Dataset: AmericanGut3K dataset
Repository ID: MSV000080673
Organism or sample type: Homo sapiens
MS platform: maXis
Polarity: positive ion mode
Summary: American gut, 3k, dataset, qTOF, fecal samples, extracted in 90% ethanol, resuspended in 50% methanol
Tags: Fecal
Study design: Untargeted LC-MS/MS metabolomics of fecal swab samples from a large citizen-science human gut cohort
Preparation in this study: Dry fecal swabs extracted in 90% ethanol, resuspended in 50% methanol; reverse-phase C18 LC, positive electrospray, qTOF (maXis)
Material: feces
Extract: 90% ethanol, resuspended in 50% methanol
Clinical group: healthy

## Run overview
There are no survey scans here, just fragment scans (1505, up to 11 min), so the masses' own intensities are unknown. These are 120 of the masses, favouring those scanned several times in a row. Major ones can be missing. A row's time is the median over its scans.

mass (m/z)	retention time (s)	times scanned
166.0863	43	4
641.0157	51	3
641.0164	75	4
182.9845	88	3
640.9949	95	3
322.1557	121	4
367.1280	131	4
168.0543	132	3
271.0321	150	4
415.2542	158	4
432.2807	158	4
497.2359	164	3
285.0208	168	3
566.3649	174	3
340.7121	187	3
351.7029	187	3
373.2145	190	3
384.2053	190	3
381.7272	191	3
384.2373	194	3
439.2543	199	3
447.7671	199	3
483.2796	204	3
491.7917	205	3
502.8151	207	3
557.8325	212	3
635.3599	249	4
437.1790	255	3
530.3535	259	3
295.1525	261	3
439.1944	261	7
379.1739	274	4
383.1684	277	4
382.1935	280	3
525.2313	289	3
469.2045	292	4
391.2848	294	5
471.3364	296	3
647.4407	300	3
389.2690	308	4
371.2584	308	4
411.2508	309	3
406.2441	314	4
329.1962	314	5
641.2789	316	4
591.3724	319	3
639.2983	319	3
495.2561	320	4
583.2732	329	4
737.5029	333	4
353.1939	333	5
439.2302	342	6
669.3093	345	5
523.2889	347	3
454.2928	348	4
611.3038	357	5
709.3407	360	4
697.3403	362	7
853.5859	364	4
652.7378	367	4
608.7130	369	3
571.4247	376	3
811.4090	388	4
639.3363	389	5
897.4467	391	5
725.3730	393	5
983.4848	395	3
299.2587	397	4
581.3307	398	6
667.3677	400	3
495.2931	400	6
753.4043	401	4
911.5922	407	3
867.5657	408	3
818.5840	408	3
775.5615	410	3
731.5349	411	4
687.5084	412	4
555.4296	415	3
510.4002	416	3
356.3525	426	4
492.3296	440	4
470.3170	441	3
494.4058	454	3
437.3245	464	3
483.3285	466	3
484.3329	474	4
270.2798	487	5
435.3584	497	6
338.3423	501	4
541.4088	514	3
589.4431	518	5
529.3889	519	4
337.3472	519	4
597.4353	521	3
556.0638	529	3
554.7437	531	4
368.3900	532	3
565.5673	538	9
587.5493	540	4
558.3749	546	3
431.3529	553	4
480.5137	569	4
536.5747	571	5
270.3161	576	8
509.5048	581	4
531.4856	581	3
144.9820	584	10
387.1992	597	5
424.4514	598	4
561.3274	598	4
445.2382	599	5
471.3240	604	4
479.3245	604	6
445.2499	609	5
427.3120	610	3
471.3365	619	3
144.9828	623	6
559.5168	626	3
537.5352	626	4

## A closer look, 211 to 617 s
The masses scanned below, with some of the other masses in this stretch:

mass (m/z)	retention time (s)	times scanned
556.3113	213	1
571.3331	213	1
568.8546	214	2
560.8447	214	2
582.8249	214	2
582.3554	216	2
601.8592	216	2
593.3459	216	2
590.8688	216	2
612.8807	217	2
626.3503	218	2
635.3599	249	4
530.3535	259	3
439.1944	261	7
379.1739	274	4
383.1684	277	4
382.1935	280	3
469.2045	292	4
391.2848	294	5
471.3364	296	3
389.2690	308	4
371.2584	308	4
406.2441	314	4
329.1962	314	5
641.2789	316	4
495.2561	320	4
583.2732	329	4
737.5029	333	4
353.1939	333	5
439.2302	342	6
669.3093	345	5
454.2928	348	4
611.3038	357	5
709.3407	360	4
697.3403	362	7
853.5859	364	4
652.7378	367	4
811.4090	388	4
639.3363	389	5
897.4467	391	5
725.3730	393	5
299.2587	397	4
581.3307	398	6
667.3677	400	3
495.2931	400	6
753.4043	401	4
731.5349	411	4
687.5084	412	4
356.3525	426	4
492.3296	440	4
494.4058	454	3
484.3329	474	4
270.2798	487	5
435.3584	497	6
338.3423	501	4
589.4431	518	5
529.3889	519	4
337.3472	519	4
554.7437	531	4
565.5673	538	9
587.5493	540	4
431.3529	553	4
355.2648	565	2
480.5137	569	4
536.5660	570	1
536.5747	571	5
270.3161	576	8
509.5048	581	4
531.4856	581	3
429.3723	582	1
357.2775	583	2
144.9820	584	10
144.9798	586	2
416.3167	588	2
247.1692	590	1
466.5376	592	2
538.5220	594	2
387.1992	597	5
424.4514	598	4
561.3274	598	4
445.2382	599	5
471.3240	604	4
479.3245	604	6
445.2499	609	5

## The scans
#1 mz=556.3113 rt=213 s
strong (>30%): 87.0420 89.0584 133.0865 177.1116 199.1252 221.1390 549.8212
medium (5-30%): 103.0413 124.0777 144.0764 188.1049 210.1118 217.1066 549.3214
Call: Ion formula probably C28H46NO10+.

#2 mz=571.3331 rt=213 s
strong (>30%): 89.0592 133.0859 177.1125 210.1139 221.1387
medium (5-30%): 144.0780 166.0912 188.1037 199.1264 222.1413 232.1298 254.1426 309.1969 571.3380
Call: Ion formula probably C26H51O13+. This spectrum alone may not be enough to confirm it.
Assigned peaks:
571.3380 = C26H51O13+ (precursor)
221.1387 = C10H21O5+
177.1125 = C8H17O4+
133.0859 = C6H13O3+
89.0592 = C4H9O2+

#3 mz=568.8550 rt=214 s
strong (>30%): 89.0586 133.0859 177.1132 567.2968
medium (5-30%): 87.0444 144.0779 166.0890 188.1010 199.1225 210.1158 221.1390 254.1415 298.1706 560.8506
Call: By mass alone: 133.0859 C6H13O3+, 89.0586 C4H9O2+, 87.0444 C4H7O2+. Commonly read as 133.0859 (polyethylene glycol unit), 89.0586 (polyethylene glycol unit), though other structures fit.

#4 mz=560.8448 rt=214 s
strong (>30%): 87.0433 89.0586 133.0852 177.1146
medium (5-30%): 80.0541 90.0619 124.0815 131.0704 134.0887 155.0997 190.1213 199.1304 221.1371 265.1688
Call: By mass alone: 131.0704 C6H11O3+, 89.0586 C4H9O2+, 87.0433 C4H7O2+. Commonly read as 89.0586 (polyethylene glycol unit), though other structures fit.

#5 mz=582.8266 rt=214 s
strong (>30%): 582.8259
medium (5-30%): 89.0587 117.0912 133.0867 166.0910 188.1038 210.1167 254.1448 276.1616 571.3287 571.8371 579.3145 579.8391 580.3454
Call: By mass alone: 117.0912 C6H13O2+, 89.0587 C4H9O2+. Commonly read as 89.0587 (polyethylene glycol unit), though other structures fit.

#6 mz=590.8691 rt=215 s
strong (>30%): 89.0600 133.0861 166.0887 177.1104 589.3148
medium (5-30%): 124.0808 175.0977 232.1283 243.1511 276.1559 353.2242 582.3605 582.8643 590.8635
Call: By mass alone: 133.0861 C6H13O3+, 89.0600 C4H9O2+. Commonly read as 133.0861 (polyethylene glycol unit), 89.0600 (polyethylene glycol unit), though other structures fit.

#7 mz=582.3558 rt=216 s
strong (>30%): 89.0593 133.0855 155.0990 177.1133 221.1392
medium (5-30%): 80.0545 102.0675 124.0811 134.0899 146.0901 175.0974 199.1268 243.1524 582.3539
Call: By mass alone: 89.0593 C4H9O2+. Commonly read as 89.0593 (polyethylene glycol unit), though other structures fit.

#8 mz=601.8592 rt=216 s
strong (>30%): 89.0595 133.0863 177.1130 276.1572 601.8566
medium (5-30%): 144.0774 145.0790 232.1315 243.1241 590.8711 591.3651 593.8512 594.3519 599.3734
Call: By mass alone: 133.0863 C6H13O3+, 89.0595 C4H9O2+. Commonly read as 133.0863 (polyethylene glycol unit), 89.0595 (polyethylene glycol unit), though other structures fit.

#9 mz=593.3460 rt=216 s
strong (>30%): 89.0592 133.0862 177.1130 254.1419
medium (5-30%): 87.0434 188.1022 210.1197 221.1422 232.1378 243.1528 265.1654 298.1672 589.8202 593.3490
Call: By mass alone: 133.0862 C6H13O3+, 89.0592 C4H9O2+, 87.0434 C4H7O2+. Commonly read as 133.0862 (polyethylene glycol unit), 89.0592 (polyethylene glycol unit), though other structures fit.

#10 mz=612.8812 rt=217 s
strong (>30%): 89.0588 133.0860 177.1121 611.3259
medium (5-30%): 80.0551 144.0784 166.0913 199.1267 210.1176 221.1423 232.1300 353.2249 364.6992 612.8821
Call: By mass alone: 133.0860 C6H13O3+, 89.0588 C4H9O2+. Commonly read as 133.0860 (polyethylene glycol unit), 89.0588 (polyethylene glycol unit), though other structures fit.

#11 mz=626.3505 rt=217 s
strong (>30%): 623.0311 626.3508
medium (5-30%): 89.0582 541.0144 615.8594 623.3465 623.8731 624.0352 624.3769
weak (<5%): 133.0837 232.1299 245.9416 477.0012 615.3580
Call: Ion formula probably C30H53NNaO11+. Another ion of the same compound would help confirm this. Much of the strong signal is not assigned to this ion.

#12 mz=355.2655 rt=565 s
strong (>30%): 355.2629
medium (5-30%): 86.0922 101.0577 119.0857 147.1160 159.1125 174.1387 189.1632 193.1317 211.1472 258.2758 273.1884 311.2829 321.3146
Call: The ion is C24H35O2+. This scan alone may not settle the call.

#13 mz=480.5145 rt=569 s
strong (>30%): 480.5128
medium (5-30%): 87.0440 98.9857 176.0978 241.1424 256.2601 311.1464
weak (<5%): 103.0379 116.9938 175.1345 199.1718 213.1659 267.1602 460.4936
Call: Ion formula probably C32H66NO+. This scan alone may not settle the call.

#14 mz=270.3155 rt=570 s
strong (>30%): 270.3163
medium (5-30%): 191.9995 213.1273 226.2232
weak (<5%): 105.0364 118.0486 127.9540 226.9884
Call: Ion formula probably C18H40N+.

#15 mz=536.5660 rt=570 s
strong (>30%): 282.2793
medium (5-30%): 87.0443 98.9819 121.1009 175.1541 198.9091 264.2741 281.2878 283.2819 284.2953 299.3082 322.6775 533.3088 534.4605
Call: By mass alone: 121.1009 C9H13+, 87.0443 C4H7O2+.

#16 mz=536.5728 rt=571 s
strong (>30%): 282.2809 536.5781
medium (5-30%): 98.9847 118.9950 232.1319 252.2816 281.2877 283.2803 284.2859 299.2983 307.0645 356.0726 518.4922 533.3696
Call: Ion formula probably C36H74NO+. This scan alone may not settle the call.

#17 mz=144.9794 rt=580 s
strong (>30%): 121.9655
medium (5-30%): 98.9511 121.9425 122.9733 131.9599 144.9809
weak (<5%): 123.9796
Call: Likely inorganic or metal-containing ion.

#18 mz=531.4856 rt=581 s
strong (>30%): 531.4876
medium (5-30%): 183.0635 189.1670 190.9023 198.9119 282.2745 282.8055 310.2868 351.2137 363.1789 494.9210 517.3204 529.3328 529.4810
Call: Ion formula probably C32H64N2NaO2+. Another ion of the same compound would help confirm this.

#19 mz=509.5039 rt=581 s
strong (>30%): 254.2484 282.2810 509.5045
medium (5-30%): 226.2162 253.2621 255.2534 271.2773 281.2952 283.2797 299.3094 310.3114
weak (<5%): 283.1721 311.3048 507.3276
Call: Ion formula probably C32H65N2O2+. This scan alone may not settle the call.

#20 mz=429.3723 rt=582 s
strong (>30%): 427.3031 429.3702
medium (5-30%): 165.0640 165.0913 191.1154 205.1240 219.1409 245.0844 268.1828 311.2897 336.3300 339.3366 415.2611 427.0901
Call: The ion is C29H49O2+. This scan alone may not settle the call. Much of the strong signal is not assigned to this ion.

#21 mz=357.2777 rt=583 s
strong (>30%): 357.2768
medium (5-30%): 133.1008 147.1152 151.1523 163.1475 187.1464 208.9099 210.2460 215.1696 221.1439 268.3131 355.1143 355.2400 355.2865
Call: Ion formula probably C24H37O2+.

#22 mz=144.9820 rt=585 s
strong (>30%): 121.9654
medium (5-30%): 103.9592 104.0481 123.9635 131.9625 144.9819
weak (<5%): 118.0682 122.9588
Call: Likely inorganic or metal-containing ion.

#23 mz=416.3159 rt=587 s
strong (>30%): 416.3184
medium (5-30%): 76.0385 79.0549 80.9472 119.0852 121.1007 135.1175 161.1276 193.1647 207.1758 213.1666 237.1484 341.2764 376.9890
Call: By mass alone: 135.1175 C10H15+, 121.1007 C9H13+, 119.0852 C9H11+, 79.0549 C6H7+, 76.0385 C2H6NO2+.

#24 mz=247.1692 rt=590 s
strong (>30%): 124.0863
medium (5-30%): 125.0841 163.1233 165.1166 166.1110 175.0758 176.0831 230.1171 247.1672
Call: Ion formula probably C16H23O2+. This scan alone may not settle the call. Much of the strong signal is not assigned to this ion.

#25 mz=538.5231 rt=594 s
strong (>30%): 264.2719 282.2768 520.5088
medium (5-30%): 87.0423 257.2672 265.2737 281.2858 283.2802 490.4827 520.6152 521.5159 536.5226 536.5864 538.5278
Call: The ion is C34H68NO3+. This scan alone may not settle the call.

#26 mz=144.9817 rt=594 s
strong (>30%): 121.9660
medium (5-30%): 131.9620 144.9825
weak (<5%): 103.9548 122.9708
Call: Likely inorganic or metal-containing ion.

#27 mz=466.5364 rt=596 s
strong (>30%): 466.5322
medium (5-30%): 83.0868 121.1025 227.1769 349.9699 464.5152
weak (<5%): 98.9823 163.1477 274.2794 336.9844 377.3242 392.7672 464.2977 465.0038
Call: Ion formula probably C32H68N+. This scan alone may not settle the call.

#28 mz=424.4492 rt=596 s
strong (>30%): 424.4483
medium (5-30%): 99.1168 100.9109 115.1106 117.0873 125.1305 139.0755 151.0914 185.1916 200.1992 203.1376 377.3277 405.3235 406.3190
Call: Ion formula probably C28H58NO+. This scan alone may not settle the call.

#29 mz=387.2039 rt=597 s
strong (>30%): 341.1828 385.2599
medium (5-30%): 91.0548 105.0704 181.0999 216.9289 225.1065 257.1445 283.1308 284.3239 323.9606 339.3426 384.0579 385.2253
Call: By mass alone: 105.0704 C8H9+, 91.0548 C7H7+. Commonly read as 91.0548 (benzyl or tropylium), though other structures fit.

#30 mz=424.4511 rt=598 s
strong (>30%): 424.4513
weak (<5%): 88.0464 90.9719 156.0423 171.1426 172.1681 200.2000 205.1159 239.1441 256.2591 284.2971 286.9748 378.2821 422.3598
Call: Ion formula probably C28H58NO+.

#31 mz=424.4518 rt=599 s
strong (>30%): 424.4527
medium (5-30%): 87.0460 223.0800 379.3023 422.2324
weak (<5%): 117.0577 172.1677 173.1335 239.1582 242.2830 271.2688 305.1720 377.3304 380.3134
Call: Ion formula probably C28H58NO+. This scan alone may not settle the call.

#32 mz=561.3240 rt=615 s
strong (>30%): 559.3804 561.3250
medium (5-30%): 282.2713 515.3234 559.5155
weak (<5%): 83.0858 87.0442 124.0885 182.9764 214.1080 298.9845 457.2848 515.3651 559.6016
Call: By mass alone: 87.0442 C4H7O2+, 83.0858 C6H11+.

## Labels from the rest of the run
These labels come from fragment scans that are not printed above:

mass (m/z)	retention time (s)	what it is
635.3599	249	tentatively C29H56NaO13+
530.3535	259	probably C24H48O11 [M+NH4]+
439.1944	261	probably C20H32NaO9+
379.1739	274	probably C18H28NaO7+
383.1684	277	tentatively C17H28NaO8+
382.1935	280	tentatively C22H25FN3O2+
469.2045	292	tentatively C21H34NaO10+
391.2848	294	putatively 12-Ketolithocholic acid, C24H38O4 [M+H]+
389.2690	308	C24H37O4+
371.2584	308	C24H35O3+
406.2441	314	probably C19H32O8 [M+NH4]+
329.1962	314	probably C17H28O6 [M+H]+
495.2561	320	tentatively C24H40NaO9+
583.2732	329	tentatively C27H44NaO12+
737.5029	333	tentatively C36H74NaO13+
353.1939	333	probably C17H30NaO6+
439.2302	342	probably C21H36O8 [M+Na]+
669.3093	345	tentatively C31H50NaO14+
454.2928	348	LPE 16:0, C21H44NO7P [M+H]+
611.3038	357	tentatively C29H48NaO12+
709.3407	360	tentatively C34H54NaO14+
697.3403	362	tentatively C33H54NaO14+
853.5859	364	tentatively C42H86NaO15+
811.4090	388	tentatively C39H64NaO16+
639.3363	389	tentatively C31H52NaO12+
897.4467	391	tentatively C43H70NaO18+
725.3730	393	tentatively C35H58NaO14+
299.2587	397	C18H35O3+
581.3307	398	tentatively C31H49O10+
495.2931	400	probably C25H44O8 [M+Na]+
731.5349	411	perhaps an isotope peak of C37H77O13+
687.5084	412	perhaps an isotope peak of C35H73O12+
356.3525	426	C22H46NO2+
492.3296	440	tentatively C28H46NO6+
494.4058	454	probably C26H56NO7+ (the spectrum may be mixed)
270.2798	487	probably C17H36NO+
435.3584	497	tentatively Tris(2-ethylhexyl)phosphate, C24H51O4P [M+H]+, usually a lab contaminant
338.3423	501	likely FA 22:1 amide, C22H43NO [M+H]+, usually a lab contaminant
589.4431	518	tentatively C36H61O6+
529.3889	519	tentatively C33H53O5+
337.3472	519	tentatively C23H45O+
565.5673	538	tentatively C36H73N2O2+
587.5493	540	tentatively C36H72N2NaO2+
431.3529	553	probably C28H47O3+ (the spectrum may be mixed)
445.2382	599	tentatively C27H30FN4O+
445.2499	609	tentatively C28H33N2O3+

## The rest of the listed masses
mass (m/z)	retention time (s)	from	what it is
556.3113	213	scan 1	tentatively C28H46NO10+
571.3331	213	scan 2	tentatively C26H51O13+, in a PEG-type series, so probably a contaminant
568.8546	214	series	likely a PEG-type polymer or detergent, in a series 44.026 Da apart in neutral mass
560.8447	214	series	likely a PEG-type polymer or detergent, in a series 44.026 Da apart in neutral mass
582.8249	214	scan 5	unknown
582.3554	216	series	likely a PEG-type polymer or detergent, in a series 44.026 Da apart in neutral mass
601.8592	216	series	likely a PEG-type polymer or detergent, in a series 44.026 Da apart in neutral mass
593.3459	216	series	likely a PEG-type polymer or detergent, in a series 44.026 Da apart in neutral mass
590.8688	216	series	likely a PEG-type polymer or detergent, in a series 44.026 Da apart in neutral mass
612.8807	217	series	likely a PEG-type polymer or detergent, in a series 44.026 Da apart in neutral mass
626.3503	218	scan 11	tentatively C30H53NNaO11+ (the spectrum may be mixed)
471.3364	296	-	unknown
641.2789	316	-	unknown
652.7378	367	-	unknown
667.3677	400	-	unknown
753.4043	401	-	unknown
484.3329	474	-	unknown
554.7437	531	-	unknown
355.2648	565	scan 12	probably C24H35O2+
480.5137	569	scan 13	tentatively C32H66NO+
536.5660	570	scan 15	unknown
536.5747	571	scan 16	tentatively C36H74NO+
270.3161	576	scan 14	tentatively C18H40N+
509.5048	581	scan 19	tentatively C32H65N2O2+
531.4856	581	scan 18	tentatively C32H64N2NaO2+
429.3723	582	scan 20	probably C29H49O2+ (the spectrum may be mixed)
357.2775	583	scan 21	tentatively C24H37O2+
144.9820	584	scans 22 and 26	probably an inorganic or metal-containing ion
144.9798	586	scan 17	probably an inorganic or metal-containing ion
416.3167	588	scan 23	unknown
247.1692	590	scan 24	tentatively C16H23O2+ (the spectrum may be mixed)
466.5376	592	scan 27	tentatively C32H68N+
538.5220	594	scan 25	probably C34H68NO3+
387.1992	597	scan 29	unknown
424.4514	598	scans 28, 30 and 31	tentatively C28H58NO+
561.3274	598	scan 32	unknown
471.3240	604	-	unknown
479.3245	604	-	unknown